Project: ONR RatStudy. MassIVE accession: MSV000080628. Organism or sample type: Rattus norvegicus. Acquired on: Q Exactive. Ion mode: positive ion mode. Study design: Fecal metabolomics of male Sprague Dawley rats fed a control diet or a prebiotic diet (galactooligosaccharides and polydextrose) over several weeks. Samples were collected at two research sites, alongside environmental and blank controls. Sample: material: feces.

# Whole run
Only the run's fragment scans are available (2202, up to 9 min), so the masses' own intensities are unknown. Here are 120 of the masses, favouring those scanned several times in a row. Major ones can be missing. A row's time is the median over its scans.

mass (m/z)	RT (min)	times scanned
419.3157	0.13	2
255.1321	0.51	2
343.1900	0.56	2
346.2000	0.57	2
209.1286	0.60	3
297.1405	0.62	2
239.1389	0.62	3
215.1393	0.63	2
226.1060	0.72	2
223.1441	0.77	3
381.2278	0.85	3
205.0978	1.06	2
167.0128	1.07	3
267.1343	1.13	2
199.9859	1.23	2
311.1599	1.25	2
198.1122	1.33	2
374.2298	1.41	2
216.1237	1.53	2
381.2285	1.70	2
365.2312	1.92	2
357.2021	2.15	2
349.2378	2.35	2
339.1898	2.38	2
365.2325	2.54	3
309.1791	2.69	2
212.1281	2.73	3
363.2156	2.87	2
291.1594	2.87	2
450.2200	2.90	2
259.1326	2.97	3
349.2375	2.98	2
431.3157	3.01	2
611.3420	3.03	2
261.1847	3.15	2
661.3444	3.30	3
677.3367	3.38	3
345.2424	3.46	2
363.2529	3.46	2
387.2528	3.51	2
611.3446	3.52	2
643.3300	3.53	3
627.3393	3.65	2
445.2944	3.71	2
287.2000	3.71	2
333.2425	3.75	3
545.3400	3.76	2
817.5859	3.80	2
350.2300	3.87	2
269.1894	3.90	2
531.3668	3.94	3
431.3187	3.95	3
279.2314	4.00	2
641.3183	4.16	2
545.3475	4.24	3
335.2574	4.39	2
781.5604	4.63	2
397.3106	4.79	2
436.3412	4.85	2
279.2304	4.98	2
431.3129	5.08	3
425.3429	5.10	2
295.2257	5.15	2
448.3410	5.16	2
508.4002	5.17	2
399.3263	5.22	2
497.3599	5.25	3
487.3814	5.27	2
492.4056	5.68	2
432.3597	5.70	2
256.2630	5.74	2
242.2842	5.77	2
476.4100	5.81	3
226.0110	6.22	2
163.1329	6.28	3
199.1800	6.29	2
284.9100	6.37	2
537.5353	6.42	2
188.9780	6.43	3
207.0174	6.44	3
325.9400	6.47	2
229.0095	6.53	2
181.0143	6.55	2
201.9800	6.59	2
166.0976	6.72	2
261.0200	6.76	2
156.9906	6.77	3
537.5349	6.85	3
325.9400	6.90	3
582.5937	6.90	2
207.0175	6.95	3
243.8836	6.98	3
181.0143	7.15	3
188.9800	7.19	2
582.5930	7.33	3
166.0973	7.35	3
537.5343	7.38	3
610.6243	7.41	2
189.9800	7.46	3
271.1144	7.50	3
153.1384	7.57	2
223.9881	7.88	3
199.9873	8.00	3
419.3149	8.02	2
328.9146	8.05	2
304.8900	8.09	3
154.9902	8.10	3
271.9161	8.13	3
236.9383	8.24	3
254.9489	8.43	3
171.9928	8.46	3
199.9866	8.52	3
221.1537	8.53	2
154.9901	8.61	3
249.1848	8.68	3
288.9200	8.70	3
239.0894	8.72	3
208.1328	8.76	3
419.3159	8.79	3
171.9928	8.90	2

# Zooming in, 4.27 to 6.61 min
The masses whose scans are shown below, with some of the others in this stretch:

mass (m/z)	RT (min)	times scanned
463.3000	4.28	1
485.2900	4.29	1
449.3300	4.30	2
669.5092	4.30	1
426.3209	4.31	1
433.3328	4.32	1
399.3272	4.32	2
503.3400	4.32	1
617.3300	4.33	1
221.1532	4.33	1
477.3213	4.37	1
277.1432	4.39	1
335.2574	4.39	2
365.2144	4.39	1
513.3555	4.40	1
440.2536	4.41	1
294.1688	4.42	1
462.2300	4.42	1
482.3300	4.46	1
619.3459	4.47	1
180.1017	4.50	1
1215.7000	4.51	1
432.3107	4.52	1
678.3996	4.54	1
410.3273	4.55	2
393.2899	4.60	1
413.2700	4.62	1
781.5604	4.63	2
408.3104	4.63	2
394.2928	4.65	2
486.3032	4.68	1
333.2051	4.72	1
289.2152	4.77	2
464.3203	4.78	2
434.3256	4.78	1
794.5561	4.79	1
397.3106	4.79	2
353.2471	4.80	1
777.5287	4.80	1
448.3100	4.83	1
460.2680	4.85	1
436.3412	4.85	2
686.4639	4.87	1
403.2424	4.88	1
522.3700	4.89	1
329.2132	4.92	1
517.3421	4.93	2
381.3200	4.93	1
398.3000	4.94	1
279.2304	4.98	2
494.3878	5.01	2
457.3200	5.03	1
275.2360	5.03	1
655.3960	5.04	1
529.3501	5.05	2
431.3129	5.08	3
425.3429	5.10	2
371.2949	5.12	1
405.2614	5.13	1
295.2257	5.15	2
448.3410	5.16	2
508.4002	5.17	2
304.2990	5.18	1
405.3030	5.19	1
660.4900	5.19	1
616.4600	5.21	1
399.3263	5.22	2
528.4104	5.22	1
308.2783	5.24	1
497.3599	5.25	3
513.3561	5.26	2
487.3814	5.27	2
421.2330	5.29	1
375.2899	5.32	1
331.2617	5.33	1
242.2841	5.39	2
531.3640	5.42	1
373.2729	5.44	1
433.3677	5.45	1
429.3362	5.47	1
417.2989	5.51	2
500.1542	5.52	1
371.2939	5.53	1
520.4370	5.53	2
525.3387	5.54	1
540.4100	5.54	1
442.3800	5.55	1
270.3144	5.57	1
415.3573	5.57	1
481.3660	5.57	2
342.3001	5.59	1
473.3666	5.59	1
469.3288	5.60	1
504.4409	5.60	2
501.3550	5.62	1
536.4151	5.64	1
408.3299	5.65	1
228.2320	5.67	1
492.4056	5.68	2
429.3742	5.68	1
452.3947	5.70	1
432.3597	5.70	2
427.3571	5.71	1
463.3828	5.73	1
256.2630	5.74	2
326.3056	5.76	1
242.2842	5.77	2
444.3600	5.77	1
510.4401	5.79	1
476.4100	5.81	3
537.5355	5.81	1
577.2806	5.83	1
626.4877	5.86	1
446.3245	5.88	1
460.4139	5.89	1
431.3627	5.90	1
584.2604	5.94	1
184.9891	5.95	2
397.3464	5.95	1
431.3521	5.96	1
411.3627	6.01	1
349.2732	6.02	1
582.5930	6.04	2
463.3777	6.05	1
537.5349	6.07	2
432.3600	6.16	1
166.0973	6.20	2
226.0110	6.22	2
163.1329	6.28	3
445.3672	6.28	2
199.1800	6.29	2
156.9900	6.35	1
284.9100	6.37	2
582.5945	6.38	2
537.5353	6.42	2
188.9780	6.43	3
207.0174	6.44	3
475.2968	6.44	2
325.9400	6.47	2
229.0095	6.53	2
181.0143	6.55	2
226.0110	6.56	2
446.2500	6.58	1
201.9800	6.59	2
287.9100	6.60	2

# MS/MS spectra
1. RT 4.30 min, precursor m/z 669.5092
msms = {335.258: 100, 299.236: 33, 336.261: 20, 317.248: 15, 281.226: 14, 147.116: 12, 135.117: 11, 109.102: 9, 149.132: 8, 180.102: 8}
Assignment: The ion is C42H69O6+. Likely class: Steroids and steroid derivatives.
Peak formulas, by exact mass:
109.102 C8H13+
135.117 C10H15+
147.116 C11H15+
149.132 C11H17+
281.226 C21H29+
299.236 C21H31O+
317.248 C21H33O2+
335.258 C21H35O3+

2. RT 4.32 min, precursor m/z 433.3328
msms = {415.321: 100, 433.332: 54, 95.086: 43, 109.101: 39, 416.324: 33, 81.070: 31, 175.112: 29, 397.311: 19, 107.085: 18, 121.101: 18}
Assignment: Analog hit: a known compound | CC(CCC(=O)O)C1CCC2C3CC(=O)C4CC(O)CCC4(C)C3CCC12C | [M+H]+ | delta +42.0470 | +C3H6. That gives C27H44O4 ([M+H]+). The formula is firmer than the structure.
Peak formulas, by exact mass:
81.070 C6H9+
95.086 C7H11+
107.085 C8H11+
109.101 C8H13+
121.101 C9H13+
175.112 C12H15O+
397.311 C27H41O2+
415.321 C27H43O3+
433.332 C27H45O4+ (precursor)

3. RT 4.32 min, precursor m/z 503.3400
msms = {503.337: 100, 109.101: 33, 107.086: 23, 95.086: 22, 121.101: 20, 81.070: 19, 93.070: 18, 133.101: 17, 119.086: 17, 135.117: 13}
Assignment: The ion is C30H47O6+.
Peak formulas, by exact mass:
81.070 C6H9+
93.070 C7H9+
95.086 C7H11+
107.086 C8H11+
109.101 C8H13+
119.086 C9H11+
121.101 C9H13+
133.101 C10H13+
135.117 C10H15+
503.337 C30H47O6+ (precursor)

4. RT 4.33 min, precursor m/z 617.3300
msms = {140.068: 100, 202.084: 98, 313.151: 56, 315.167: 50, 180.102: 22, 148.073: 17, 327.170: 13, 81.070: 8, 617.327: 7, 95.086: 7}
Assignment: Best ion formula, uncertain: C33H46N4NaO6+. This ion alone may not settle the call.
Peak formulas, by exact mass:
81.070 C6H9+
95.086 C7H11+
140.068 C5H11NNaO2+
148.073 C7H11NNaO+
180.102 C10H14NO2+
202.084 C10H13NNaO2+
327.170 C19H23N2O3+
617.327 C33H46N4NaO6+ (precursor)

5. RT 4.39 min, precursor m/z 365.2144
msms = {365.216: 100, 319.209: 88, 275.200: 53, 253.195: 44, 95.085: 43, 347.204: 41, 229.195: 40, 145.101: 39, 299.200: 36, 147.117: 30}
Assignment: Formula only (level 4): ion C21H33O3S+; adduct uncertain.
Peak formulas, by exact mass:
95.085 C7H11+
145.101 C11H13+
147.117 C11H15+
229.195 C17H25+
253.195 C19H25+
275.200 C18H27O2+
299.200 C20H27O2+
319.209 C20H31OS+
347.204 C21H31O2S+
365.216 C21H33O3S+ (precursor)

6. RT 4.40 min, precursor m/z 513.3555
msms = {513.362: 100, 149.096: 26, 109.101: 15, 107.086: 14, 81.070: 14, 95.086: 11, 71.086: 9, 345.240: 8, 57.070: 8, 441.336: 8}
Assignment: Fragments with one fitting formula: 149.096 C10H13O+, 109.101 C8H13+, 107.086 C8H11+, 95.086 C7H11+, 81.070 C6H9+, 71.086 C5H11+, 57.070 C4H9+. Formula candidates: C32H49O5+, score 0.41. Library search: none.

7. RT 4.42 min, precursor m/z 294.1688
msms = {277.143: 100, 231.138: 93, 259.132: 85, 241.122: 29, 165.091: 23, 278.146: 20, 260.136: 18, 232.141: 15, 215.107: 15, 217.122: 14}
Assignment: C16H24NO4+; most likely C16H20O4 as [M+NH4]+. No structure assigned.
Peak formulas, by exact mass:
165.091 C10H13O2+
215.107 C14H15O2+
217.122 C14H17O2+
231.138 C15H19O2+
241.122 C16H17O2+
259.132 C16H19O3+
277.143 C16H21O4+
Chance of each structure for C16H20O4 [M+NH4]+:
CC1=C(C)C(=O)C(CCC2(C)CCC(=O)O2)=C(C)C1=O: 24%
CC(=CCC1=C(C)C(=O)C(C)=C(C)C1=O)CCC(=O)O: 16%
none of these: 60%

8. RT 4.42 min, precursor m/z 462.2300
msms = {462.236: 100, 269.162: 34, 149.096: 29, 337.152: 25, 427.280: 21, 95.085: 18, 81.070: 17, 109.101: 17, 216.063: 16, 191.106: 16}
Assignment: Fragments with one fitting formula: 109.101 C8H13+, 95.085 C7H11+, 81.070 C6H9+. No formula scored well. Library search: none.

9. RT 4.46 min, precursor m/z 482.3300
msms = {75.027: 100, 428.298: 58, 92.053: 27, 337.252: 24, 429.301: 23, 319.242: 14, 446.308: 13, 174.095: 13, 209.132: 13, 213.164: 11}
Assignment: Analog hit: Met-CA | CSCCC(NC(=O)CCC(C)C1CCC2C3C(O)CC4CC(O)CCC4(C)C3CC(O)C12C)C(=O)O | [M+H]+ | delta -58.0055 | -C2H2O2. Ion C27H48NO4S+, neutral C27H47NO4S. The link is tentative.
Peak formulas, by exact mass:
75.027 C3H7S+
92.053 C3H10NS+
174.095 C8H16NOS+
209.132 C16H17+
213.164 C16H21+
319.242 C24H31+
337.252 C24H33O+
428.298 C27H42NOS+
446.308 C27H44NO2S+

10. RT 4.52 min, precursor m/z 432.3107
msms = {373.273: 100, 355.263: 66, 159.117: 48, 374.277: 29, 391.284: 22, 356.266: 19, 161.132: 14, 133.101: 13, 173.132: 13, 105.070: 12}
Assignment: The ion is C26H42NO4+. This ion alone may not settle the call.
Peak formulas, by exact mass:
105.070 C8H9+
133.101 C10H13+
159.117 C12H15+
161.132 C12H17+
173.132 C13H17+
355.263 C24H35O2+
373.273 C24H37O3+
391.284 C24H39O4+

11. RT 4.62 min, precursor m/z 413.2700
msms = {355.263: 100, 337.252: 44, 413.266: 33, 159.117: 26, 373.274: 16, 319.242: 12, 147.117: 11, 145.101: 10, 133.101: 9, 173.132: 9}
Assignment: Formula only (level 4): ion C26H37O4+; adduct uncertain.
Peak formulas, by exact mass:
133.101 C10H13+
145.101 C11H13+
147.117 C11H15+
159.117 C12H15+
173.132 C13H17+
319.242 C24H31+
337.252 C24H33O+
355.263 C24H35O2+
413.266 C26H37O4+ (precursor)

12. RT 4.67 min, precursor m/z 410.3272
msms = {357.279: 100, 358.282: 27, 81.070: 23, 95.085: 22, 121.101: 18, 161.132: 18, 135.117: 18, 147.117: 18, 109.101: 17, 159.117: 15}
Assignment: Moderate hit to ChenoDeoxyCholic acid, CC(CCC(=O)O)C1CCC2C3C(O)CC4CC(O)CCC4(C)C3CCC12C; C24H40O4 as [M+NH4]+. The formula is firmer than the structure. Alternative with the same formula: Deoxycholic acid (CC(CCC(=O)O)C1CCC2C3CCC4CC(O)CCC4(C)C3CC(O)C12C). (Steroids and steroid derivatives).
Peak formulas, by exact mass:
81.070 C6H9+
95.085 C7H11+
109.101 C8H13+
121.101 C9H13+
135.117 C10H15+
147.117 C11H15+
159.117 C12H15+
161.132 C12H17+
357.279 C24H37O2+

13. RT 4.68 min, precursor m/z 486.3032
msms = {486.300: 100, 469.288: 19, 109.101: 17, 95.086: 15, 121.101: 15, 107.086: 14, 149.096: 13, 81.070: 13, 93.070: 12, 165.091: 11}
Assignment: Best ion formula, uncertain: C27H45NNaO3S+. This ion alone may not settle the call.
Peak formulas, by exact mass:
81.070 C6H9+
93.070 C7H9+
95.086 C7H11+
107.086 C8H11+
109.101 C8H13+
121.101 C9H13+
149.096 C10H13O+
165.091 C10H13O2+
486.300 C27H45NNaO3S+ (precursor)

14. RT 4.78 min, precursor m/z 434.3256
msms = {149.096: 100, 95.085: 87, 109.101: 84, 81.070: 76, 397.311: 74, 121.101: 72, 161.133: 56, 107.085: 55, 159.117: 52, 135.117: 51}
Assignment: Best ion formula, uncertain: C26H44NO4+.
Peak formulas, by exact mass:
81.070 C6H9+
95.085 C7H11+
107.085 C8H11+
109.101 C8H13+
121.101 C9H13+
135.117 C10H15+
149.096 C10H13O+
159.117 C12H15+
161.133 C12H17+

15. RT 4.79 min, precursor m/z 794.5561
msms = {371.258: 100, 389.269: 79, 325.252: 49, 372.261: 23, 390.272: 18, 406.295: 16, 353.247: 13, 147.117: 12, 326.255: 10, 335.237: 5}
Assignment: Tentatively 3,12-Diketocholanic acid, CC(CCC(=O)O)C1CCC2C3CCC4CC(=O)CCC4(C)C3CC(=O)C12C (C24H36O4, [2M+NH4]+). Likely class: Steroids and steroid derivatives. This ion alone may not settle the call.
Peak formulas, by exact mass:
147.117 C11H15+
325.252 C23H33O+
335.237 C24H31O+
353.247 C24H33O2+
371.258 C24H35O3+
389.269 C24H37O4+
406.295 C24H40NO4+

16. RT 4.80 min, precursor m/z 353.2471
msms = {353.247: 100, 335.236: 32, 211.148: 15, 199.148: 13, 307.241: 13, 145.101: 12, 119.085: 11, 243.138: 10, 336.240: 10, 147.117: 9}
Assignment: The ion is C24H33O2+. Likely class: Steroids and steroid derivatives.
Peak formulas, by exact mass:
119.085 C9H11+
145.101 C11H13+
147.117 C11H15+
199.148 C15H19+
211.148 C16H19+
243.138 C16H19O2+
307.241 C23H31+
335.236 C24H31O+
353.247 C24H33O2+ (precursor)

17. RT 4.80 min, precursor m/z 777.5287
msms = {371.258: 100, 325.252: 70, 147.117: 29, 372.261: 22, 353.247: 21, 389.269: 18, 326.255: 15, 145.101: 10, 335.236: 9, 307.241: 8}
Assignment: Appears at about the same time as scan 15, and the two masses fit one molecule, C24H36O4, as [2M+NH4]+ there and [2M+H]+ here. The ion is then C48H73O8+.
Peak formulas, by exact mass:
145.101 C11H13+
147.117 C11H15+
307.241 C23H31+
325.252 C23H33O+
335.236 C24H31O+
353.247 C24H33O2+
371.258 C24H35O3+
389.269 C24H37O4+

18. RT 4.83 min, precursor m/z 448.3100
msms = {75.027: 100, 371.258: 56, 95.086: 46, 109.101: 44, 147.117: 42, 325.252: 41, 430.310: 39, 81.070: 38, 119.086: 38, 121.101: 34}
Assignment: Fragments with one fitting formula: 147.117 C11H15+, 121.101 C9H13+, 119.086 C9H11+, 109.101 C8H13+, 95.086 C7H11+, 81.070 C6H9+. No formula scored well. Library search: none.

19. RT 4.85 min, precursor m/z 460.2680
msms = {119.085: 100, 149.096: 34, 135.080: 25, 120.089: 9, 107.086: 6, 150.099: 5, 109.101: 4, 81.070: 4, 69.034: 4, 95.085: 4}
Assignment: C26H38NO6+; most likely C26H34O6 as [M+NH4]+. No structure assigned.
Peak formulas, by exact mass:
107.086 C8H11+
109.101 C8H13+
119.085 C9H11+
135.080 C9H11O+
149.096 C10H13O+

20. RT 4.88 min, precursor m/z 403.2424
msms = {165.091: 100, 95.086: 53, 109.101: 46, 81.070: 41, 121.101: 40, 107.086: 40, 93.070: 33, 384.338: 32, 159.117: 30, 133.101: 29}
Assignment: Fragments with one fitting formula: 159.117 C12H15+, 133.101 C10H13+, 121.101 C9H13+, 109.101 C8H13+, 107.086 C8H11+, 95.086 C7H11+, 93.070 C7H9+, 81.070 C6H9+. Formula candidates: C19H35N2O7+, score 0.12. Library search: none.

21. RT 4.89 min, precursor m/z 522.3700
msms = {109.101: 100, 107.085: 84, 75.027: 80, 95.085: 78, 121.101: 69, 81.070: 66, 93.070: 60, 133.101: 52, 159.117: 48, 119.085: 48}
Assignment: Fragments with one fitting formula: 159.117 C12H15+, 133.101 C10H13+, 121.101 C9H13+, 119.085 C9H11+, 109.101 C8H13+, 107.085 C8H11+, 95.085 C7H11+, 93.070 C7H9+, 81.070 C6H9+. No formula scored well. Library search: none.

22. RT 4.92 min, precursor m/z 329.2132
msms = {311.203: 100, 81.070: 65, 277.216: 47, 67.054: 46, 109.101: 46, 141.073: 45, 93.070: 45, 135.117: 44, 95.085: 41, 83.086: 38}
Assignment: Precursor ion composition C18H30FO4+; no structure assigned.
Peak formulas, by exact mass:
67.054 C5H7+
81.070 C6H9+
83.086 C6H11+
93.070 C7H9+
95.085 C7H11+
109.101 C8H13+
135.117 C10H15+
311.203 C18H28FO3+

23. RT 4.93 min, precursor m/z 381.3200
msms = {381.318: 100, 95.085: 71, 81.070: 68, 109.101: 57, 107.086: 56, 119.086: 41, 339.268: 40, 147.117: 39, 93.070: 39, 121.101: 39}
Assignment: Fragments with one fitting formula: 147.117 C11H15+, 121.101 C9H13+, 119.086 C9H11+, 109.101 C8H13+, 107.086 C8H11+, 95.085 C7H11+, 93.070 C7H9+, 81.070 C6H9+. Formula candidates: C21H41N4O2+, score 0.46. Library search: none.

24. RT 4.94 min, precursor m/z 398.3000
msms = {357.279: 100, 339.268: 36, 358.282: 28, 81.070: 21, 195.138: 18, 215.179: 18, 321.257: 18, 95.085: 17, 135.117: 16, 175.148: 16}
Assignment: Fragments with one fitting formula: 135.117 C10H15+, 95.085 C7H11+, 81.070 C6H9+. No formula scored well. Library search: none.

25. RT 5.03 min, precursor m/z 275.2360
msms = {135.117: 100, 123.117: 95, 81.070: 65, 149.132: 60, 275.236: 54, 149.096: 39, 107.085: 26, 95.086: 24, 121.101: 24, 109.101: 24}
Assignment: The ion is C19H31O+.
Peak formulas, by exact mass:
81.070 C6H9+
95.086 C7H11+
107.085 C8H11+
109.101 C8H13+
121.101 C9H13+
123.117 C9H15+
135.117 C10H15+
149.096 C10H13O+
149.132 C11H17+
275.236 C19H31O+ (precursor)

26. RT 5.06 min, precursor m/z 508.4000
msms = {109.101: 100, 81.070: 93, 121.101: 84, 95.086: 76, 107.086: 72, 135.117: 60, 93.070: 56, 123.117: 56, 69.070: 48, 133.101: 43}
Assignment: Level 3: related to the [M+NH4]+ ion of alisol A 24-acetate, CC(=O)OC(C(O)CC(C)C1=C2CC(O)C3C4(C)CCC(=O)C(C)(C)C4CCC3(C)C2(C)CC1)C(C)(C)O, with -C2H2O (-42.0106 Da). That gives C30H50O5 ([M+NH4]+). Probably an acetyl group removed; the site is not known. Treat the relationship as a lead only.
Peak formulas, by exact mass:
69.070 C5H9+
81.070 C6H9+
93.070 C7H9+
95.086 C7H11+
107.086 C8H11+
109.101 C8H13+
121.101 C9H13+
123.117 C9H15+
133.101 C10H13+
135.117 C10H15+

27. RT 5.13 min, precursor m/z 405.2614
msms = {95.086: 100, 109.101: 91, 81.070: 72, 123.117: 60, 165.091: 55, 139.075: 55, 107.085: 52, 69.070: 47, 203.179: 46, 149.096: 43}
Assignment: Best ion formula, uncertain: C24H37O5+. This ion alone may not settle the call.
Peak formulas, by exact mass:
69.070 C5H9+
81.070 C6H9+
95.086 C7H11+
107.085 C8H11+
109.101 C8H13+
123.117 C9H15+
139.075 C8H11O2+
149.096 C10H13O+
165.091 C10H13O2+
203.179 C15H23+

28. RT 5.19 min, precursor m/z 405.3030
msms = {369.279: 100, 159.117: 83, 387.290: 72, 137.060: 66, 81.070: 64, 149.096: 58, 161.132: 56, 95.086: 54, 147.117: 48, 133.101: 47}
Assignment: Fragments with one fitting formula: 161.132 C12H17+, 159.117 C12H15+, 149.096 C10H13O+, 147.117 C11H15+, 133.101 C10H13+, 95.086 C7H11+, 81.070 C6H9+. No formula scored well. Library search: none.

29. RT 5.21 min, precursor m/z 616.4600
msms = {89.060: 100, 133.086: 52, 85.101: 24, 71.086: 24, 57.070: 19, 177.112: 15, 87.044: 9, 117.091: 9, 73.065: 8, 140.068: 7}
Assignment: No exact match. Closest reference: Polidocanol, CCCCCCCCCCCCOCCOCCOCCOCCOCCOCCOCCOCCOCCO ([M+NH4]+ 600.4681), shifted by +15.9949 (+O). So [M+NH4]+ of C30H62O11. Reads as an extra oxygen (hydroxylated or oxidized form). The scaffold is a hypothesis.
Peak formulas, by exact mass:
57.070 C4H9+
71.086 C5H11+
73.065 C4H9O+
85.101 C6H13+
87.044 C4H7O2+
89.060 C4H9O2+
117.091 C6H13O2+
133.086 C6H13O3+
177.112 C8H17O4+

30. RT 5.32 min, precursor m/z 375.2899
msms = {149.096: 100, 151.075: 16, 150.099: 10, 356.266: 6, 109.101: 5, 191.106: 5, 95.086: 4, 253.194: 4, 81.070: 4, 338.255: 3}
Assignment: Best ion formula, uncertain: C24H39O3+.
Peak formulas, by exact mass:
95.086 C7H11+
109.101 C8H13+
149.096 C10H13O+
151.075 C9H11O2+
191.106 C12H15O2+

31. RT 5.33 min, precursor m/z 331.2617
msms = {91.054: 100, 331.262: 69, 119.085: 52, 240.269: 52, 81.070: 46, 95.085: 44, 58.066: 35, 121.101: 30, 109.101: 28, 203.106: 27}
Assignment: The ion is C22H35O2+.
Peak formulas, by exact mass:
81.070 C6H9+
91.054 C7H7+
95.085 C7H11+
109.101 C8H13+
119.085 C9H11+
121.101 C9H13+
203.106 C13H15O2+
331.262 C22H35O2+ (precursor)

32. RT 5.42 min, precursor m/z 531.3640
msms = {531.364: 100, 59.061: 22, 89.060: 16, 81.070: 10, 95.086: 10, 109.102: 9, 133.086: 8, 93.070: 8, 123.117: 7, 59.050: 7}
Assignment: Formula candidates: C27H51N2O8+, score 0.72. Top candidate: [M+H]+ of C27H50N2O8. If C27H51N2O8+: peaks explained: 123.117 C9H15+, 109.102 C8H13+, 95.086 C7H11+, 93.070 C7H9+, 81.070 C6H9+, 59.061 C2H7N2+, 59.050 C3H7O+. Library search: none.

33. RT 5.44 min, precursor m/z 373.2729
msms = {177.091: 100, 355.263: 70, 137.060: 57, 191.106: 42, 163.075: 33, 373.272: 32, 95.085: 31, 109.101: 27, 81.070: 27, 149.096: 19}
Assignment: The ion is C24H37O3+.
Peak formulas, by exact mass:
81.070 C6H9+
95.085 C7H11+
109.101 C8H13+
137.060 C8H9O2+
149.096 C10H13O+
163.075 C10H11O2+
177.091 C11H13O2+
191.106 C12H15O2+
355.263 C24H35O2+
373.272 C24H37O3+ (precursor)

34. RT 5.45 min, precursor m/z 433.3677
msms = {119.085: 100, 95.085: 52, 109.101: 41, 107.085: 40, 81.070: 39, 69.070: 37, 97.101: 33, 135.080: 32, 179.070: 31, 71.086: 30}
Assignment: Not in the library, but it fragments like Cholestan-3-One (CC(C)CCCC(C)C1CCC2C3CCC4CC(=O)CCC4(C)C3CCC12C) offset by +46.0055 = +CH2O2. That gives C28H48O3 ([M+H]+). The link is tentative.
Peak formulas, by exact mass:
69.070 C5H9+
71.086 C5H11+
81.070 C6H9+
95.085 C7H11+
97.101 C7H13+
107.085 C8H11+
109.101 C8H13+
119.085 C9H11+

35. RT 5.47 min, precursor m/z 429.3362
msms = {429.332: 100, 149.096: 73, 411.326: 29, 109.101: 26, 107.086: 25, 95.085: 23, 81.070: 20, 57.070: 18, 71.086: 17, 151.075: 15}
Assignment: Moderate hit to Ergosterol peroxide, CC(C)C(C)C=CC(C)C1CCC2C1(C)CCC1C23C=CC2(CC(O)CCC12C)OO3; C28H44O3 as [M+H]+. The formula is firmer than the structure.
Peak formulas, by exact mass:
57.070 C4H9+
81.070 C6H9+
95.085 C7H11+
107.086 C8H11+
109.101 C8H13+
149.096 C10H13O+
411.326 C28H43O2+
429.332 C28H45O3+ (precursor)

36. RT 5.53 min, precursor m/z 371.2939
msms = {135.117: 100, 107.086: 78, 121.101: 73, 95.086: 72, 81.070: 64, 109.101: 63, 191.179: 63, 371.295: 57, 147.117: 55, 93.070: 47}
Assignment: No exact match. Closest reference: Ursolic acid, CC1CCC2(C(=O)O)CCC3(C)C(=CCC4C5(C)CCC(O)C(C)(C)C5CCC43C)C2C1C ([M+H-H2O]+ 439.3571), shifted by -68.0626 (-C5H8). That gives C25H39O2+. Treat the relationship as a lead only.
Peak formulas, by exact mass:
81.070 C6H9+
93.070 C7H9+
95.086 C7H11+
107.086 C8H11+
109.101 C8H13+
121.101 C9H13+
135.117 C10H15+
147.117 C11H15+
191.179 C14H23+
371.295 C25H39O2+ (precursor)

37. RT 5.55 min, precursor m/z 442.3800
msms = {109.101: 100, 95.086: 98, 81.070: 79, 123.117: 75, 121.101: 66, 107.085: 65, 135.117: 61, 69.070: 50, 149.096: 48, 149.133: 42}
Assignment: Fragments with one fitting formula: 149.133 C11H17+, 149.096 C10H13O+, 135.117 C10H15+, 123.117 C9H15+, 121.101 C9H13+, 109.101 C8H13+, 107.085 C8H11+, 95.086 C7H11+, 81.070 C6H9+, 69.070 C5H9+. Formula candidates: C28H48N3O+, score 0.21. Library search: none.

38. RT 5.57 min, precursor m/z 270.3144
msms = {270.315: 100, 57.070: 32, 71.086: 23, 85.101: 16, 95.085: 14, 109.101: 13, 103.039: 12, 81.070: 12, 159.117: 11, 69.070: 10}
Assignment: The ion is C18H40N+.

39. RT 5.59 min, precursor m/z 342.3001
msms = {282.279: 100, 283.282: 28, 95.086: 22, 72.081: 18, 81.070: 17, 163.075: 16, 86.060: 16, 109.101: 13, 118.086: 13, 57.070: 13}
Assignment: C20H40NO3+; most likely C20H39NO3 as [M+H]+. No structure assigned.
Peak formulas, by exact mass:
57.070 C4H9+
72.081 C4H10N+
81.070 C6H9+
86.060 C4H8NO+
95.086 C7H11+
109.101 C8H13+
118.086 C5H12NO2+
282.279 C18H36NO+

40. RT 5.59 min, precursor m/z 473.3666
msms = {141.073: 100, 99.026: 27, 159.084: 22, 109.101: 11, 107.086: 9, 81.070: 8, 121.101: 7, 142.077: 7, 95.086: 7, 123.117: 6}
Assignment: Fragments with one fitting formula: 123.117 C9H15+, 121.101 C9H13+, 109.101 C8H13+, 107.086 C8H11+, 95.086 C7H11+, 81.070 C6H9+. Formula candidates: C27H53O4S+, score 0.19. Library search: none.

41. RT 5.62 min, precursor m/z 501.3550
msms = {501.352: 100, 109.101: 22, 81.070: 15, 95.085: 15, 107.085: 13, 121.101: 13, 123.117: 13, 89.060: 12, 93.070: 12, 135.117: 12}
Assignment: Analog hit: Alisol F 24-acetate | CC(=O)OC(C1CC(C)C2=C3CC(O)C4C5(C)CCC(=O)C(C)(C)C5CCC4(C)C3(C)CC2O1)C(C)(C)O | [M+H-H2O]+ | delta -12.0000 | -C. Ion formula C31H49O5+. The scaffold is a hypothesis.
Peak formulas, by exact mass:
81.070 C6H9+
93.070 C7H9+
95.085 C7H11+
107.085 C8H11+
109.101 C8H13+
121.101 C9H13+
123.117 C9H15+
135.117 C10H15+
501.352 C31H49O5+ (precursor)

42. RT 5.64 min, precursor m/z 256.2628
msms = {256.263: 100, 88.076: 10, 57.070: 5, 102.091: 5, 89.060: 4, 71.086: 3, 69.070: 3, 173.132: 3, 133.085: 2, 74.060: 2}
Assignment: The ion is C16H34NO+. Likely class: Fatty Acyls.
Peak formulas, by exact mass:
57.070 C4H9+
69.070 C5H9+
71.086 C5H11+
74.060 C3H8NO+
88.076 C4H10NO+
102.091 C5H12NO+
256.263 C16H34NO+ (precursor)

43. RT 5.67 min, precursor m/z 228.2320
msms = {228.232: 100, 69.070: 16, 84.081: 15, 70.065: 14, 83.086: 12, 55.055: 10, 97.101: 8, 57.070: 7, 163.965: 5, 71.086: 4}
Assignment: The ion is C14H30NO+.
Peak formulas, by exact mass:
55.055 C4H7+
57.070 C4H9+
69.070 C5H9+
70.065 C4H8N+
71.086 C5H11+
83.086 C6H11+
84.081 C5H10N+
97.101 C7H13+
228.232 C14H30NO+ (precursor)

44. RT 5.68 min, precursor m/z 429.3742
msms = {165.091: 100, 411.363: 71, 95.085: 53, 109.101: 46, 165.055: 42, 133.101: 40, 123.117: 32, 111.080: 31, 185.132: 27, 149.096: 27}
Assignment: C29H49O2+; most likely C29H48O2 as [M+H]+. No structure assigned. Likely class: Steroids and steroid derivatives.
Peak formulas, by exact mass:
95.085 C7H11+
109.101 C8H13+
111.080 C7H11O+
123.117 C9H15+
133.101 C10H13+
149.096 C10H13O+
165.091 C10H13O2+
185.132 C14H17+
411.363 C29H47O+

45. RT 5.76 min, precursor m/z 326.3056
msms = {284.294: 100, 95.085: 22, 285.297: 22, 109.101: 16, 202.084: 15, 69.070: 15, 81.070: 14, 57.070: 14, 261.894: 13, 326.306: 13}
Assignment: The ion is C20H40NO2+.
Peak formulas, by exact mass:
57.070 C4H9+
69.070 C5H9+
81.070 C6H9+
95.085 C7H11+
109.101 C8H13+
284.294 C18H38NO+
326.306 C20H40NO2+ (precursor)

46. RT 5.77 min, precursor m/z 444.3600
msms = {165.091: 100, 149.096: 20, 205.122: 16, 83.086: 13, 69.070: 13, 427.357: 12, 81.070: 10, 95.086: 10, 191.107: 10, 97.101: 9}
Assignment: Fragments with one fitting formula: 149.096 C10H13O+, 97.101 C7H13+, 95.086 C7H11+, 83.086 C6H11+, 81.070 C6H9+, 69.070 C5H9+. Formula candidates: C25H51NO3P+, score 0.16. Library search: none.

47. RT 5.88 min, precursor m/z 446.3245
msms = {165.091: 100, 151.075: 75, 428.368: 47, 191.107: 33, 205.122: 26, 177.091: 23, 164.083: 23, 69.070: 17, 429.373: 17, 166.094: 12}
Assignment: Best ion formula, uncertain: C27H44NO4+.
Peak formulas, by exact mass:
69.070 C5H9+
151.075 C9H11O2+
164.083 C10H12O2+•
165.091 C10H13O2+
177.091 C11H13O2+
191.107 C12H15O2+
205.122 C13H17O2+

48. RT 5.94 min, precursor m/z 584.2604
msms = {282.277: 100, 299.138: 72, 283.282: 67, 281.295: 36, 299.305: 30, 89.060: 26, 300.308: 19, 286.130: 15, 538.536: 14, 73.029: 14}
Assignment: Fragments with one fitting formula: 89.060 C4H9O2+, 73.029 C3H5O2+. Possible markers: 89.060 (polyethylene glycol unit). No formula scored well. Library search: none.

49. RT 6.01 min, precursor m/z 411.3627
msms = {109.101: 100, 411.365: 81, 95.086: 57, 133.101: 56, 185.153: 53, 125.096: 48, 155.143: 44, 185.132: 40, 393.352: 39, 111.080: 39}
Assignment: Best ion formula, uncertain: C29H47O+.
Peak formulas, by exact mass:
95.086 C7H11+
109.101 C8H13+
111.080 C7H11O+
125.096 C8H13O+
133.101 C10H13+
155.143 C10H19O+
185.132 C14H17+
393.352 C29H45+
411.365 C29H47O+ (precursor)

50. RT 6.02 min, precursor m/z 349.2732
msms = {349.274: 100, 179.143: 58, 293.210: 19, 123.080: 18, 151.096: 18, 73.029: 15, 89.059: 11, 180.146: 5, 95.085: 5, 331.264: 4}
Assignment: The ion is C22H37O3+.
Peak formulas, by exact mass:
73.029 C3H5O2+
95.085 C7H11+
123.080 C8H11O+
179.143 C12H19O+
293.210 C18H29O3+
331.264 C22H35O2+
349.274 C22H37O3+ (precursor)

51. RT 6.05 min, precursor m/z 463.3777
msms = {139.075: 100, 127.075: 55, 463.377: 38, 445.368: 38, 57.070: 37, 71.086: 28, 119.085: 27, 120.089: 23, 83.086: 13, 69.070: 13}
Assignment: The ion is C29H51O4+.
Peak formulas, by exact mass:
57.070 C4H9+
69.070 C5H9+
71.086 C5H11+
83.086 C6H11+
119.085 C9H11+
127.075 C7H11O2+
139.075 C8H11O2+
445.368 C29H49O3+
463.377 C29H51O4+ (precursor)

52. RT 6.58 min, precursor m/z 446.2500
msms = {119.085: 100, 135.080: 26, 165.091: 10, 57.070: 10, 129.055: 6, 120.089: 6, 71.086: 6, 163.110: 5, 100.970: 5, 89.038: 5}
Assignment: C25H36NO6+; most likely C25H32O6 as [M+NH4]+. No structure assigned.
Peak formulas, by exact mass:
57.070 C4H9+
71.086 C5H11+
119.085 C9H11+
129.055 C6H9O3+
135.080 C9H11O+
165.091 C10H13O2+
Chance of each structure for C25H32O6 [M+NH4]+:
Cc1ccc(C2OC(C(O)CO)C3OC(c4ccc(C)c(C)c4)OC(C)C3O2)cc1C: 13%
Cc1ccc(C2OC3COC(c4ccc(C(C)C)cc4)OC3C(C(O)CO)O2)cc1C: 9%
Cc1ccc(C2OCC3OC(c4ccc(C(C)C)cc4)OC(C(O)CO)C3O2)cc1C: 5%
none of these: 73%

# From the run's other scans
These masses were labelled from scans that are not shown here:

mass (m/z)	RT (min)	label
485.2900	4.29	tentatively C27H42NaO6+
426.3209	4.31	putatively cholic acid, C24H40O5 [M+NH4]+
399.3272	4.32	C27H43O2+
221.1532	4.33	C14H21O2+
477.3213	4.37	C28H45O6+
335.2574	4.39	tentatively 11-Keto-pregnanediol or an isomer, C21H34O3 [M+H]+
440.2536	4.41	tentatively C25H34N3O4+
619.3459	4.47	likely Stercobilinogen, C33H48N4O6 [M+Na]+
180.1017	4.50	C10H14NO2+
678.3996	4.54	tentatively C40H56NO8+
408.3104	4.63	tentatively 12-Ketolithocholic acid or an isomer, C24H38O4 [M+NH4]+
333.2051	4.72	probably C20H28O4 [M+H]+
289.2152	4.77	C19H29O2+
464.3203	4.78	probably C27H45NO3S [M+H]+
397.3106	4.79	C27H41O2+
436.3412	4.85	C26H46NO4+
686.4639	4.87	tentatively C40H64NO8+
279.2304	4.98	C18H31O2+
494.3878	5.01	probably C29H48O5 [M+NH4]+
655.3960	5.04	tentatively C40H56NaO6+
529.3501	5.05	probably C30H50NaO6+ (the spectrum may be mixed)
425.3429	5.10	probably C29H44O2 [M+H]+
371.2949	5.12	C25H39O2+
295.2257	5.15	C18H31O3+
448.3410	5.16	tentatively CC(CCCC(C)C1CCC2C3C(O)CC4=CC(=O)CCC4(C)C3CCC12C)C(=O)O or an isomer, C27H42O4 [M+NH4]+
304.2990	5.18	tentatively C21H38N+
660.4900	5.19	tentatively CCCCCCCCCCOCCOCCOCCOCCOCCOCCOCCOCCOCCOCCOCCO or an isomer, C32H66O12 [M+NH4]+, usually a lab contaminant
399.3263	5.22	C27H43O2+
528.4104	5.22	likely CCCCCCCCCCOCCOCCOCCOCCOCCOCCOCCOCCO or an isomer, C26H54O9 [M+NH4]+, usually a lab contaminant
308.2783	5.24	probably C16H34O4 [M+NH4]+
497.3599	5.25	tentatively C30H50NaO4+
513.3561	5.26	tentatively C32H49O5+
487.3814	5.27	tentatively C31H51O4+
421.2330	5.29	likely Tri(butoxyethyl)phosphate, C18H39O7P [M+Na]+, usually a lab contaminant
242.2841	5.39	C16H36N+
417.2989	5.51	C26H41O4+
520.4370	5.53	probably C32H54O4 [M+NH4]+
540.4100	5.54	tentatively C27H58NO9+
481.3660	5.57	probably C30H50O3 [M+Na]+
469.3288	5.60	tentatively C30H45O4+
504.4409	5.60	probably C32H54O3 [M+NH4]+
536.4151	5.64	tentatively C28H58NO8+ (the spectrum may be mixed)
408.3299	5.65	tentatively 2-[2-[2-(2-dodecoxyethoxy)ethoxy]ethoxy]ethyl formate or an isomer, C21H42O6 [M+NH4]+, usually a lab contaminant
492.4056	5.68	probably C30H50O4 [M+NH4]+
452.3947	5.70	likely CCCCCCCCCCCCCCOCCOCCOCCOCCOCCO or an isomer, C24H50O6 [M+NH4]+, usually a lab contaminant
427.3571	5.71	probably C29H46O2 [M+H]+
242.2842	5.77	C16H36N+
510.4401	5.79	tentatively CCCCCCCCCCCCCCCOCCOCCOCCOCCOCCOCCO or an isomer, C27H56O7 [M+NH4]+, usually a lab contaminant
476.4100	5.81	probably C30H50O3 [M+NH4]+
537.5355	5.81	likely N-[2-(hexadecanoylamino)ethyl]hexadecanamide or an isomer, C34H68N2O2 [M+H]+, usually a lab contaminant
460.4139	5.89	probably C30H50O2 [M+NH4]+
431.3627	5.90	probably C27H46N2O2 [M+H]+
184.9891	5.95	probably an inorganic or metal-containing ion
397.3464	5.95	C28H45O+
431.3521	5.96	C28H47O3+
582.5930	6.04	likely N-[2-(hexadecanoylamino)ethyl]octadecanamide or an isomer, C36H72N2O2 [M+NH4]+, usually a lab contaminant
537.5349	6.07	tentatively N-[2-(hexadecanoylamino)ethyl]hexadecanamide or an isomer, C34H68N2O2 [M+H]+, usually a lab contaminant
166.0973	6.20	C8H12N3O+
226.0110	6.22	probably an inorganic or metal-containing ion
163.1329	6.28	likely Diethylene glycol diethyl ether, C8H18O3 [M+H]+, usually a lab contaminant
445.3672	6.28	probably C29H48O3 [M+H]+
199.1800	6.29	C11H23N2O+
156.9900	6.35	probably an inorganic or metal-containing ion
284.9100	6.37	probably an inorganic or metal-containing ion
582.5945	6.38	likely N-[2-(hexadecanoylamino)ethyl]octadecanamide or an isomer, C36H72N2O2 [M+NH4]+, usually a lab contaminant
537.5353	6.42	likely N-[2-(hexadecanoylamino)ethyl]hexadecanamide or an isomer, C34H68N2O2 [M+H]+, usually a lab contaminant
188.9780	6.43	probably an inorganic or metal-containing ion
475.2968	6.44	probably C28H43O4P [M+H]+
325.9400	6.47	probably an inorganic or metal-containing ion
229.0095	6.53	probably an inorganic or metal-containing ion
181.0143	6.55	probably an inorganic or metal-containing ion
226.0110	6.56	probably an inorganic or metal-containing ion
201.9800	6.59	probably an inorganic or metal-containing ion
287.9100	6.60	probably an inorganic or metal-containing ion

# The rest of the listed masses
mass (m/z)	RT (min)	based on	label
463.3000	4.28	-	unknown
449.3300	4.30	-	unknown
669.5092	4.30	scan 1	C42H69O6+
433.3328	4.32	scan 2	probably C27H44O4 [M+H]+
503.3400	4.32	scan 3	C30H47O6+
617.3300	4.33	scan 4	tentatively C33H46N4NaO6+
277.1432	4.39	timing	probably [M+H]+ of the molecule that gives 294.1688 (C16H20O4)
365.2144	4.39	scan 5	C21H33O3S+
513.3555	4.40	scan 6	unknown
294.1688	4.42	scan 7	probably C16H20O4 [M+NH4]+
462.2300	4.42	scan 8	unknown
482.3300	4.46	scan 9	probably C27H47NO4S [M+H]+
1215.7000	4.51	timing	probably [2M+Na]+ of the molecule that gives 619.3459 (likely Stercobilinogen)
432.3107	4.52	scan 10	probably C26H42NO4+
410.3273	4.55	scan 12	tentatively ChenoDeoxyCholic acid or an isomer, C24H40O4 [M+NH4]+
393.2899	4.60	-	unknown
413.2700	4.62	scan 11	C26H37O4+
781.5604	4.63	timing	probably [2M+H]+ of the molecule that gives 408.3104 (tentatively 12-Ketolithocholic acid or an isomer)
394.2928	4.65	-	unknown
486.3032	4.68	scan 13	tentatively C27H45NNaO3S+
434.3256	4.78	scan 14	tentatively C26H44NO4+
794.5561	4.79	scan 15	tentatively 3,12-Diketocholanic acid, C24H36O4 [2M+NH4]+
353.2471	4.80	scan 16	C24H33O2+
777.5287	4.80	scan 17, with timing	probably [2M+H]+ of the molecule that gives 794.5561 (tentatively 3,12-Diketocholanic acid)
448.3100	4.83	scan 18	unknown
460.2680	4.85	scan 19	probably C26H34O6 [M+NH4]+
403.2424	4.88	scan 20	unknown
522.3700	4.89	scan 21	unknown
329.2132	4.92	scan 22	C18H30FO4+
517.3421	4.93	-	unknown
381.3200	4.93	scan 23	unknown
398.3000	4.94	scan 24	unknown
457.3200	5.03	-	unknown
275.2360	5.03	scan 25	C19H31O+
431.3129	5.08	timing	probably [M+H]+ of the molecule that gives 448.3410 (C27H42O4)
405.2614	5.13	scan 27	tentatively C24H37O5+
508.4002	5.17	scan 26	probably C30H50O5 [M+NH4]+
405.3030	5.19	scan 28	unknown
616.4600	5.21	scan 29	probably C30H62O11 [M+NH4]+
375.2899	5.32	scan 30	tentatively C24H39O3+
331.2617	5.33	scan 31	C22H35O2+
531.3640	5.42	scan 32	unknown
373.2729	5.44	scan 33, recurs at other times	C24H37O3+ (perhaps background, or a peak's tail)
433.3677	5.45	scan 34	probably C28H48O3 [M+H]+
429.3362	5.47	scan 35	tentatively Ergosterol peroxide or an isomer, C28H44O3 [M+H]+
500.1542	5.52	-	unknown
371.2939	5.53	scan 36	C25H39O2+
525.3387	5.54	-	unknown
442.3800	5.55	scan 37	unknown
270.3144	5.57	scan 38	probably C18H40N+
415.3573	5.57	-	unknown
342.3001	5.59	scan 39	probably C20H39NO3 [M+H]+
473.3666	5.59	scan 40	unknown
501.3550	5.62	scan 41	C31H49O5+
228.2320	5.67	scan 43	C14H30NO+
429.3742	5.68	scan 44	probably C29H48O2 [M+H]+
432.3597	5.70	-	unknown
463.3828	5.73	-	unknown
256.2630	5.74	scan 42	C16H34NO+
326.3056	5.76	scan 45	C20H40NO2+
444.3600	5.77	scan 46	unknown
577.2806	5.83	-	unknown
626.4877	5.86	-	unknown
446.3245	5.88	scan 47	tentatively C27H44NO4+
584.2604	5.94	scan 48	unknown
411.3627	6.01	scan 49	tentatively C29H47O+
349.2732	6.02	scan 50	C22H37O3+
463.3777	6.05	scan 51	C29H51O4+
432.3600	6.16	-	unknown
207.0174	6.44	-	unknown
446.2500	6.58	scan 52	probably C25H32O6 [M+NH4]+

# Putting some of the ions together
- At 4.42 min, 2 masses probably come from one molecule, C16H20O4: 294.1688 [M+NH4]+ and 277.1432 [M+H]+.
- At 4.47 min, 2 masses probably come from one molecule, likely Stercobilinogen (C33H48N4O6): 619.3459 [M+Na]+ and 1215.7000 [2M+Na]+.
- At 4.63 min, 2 masses probably come from one molecule, tentatively 12-Ketolithocholic acid or an isomer (C24H38O4): 408.3104 [M+NH4]+ and 781.5604 [2M+H]+.
- At 4.79 min, 2 masses probably come from one molecule, tentatively 3,12-Diketocholanic acid (C24H36O4): 794.5561 [2M+NH4]+ and 777.5287 [2M+H]+.
- At 5.16 min, 2 masses probably come from one molecule, tentatively CC(CCCC(C)C1CCC2C3C(O)CC4=CC(=O)CCC4(C)C3CCC12C)C(=O)O or an isomer (C27H42O4): 448.3410 [M+NH4]+ and 431.3129 [M+H]+.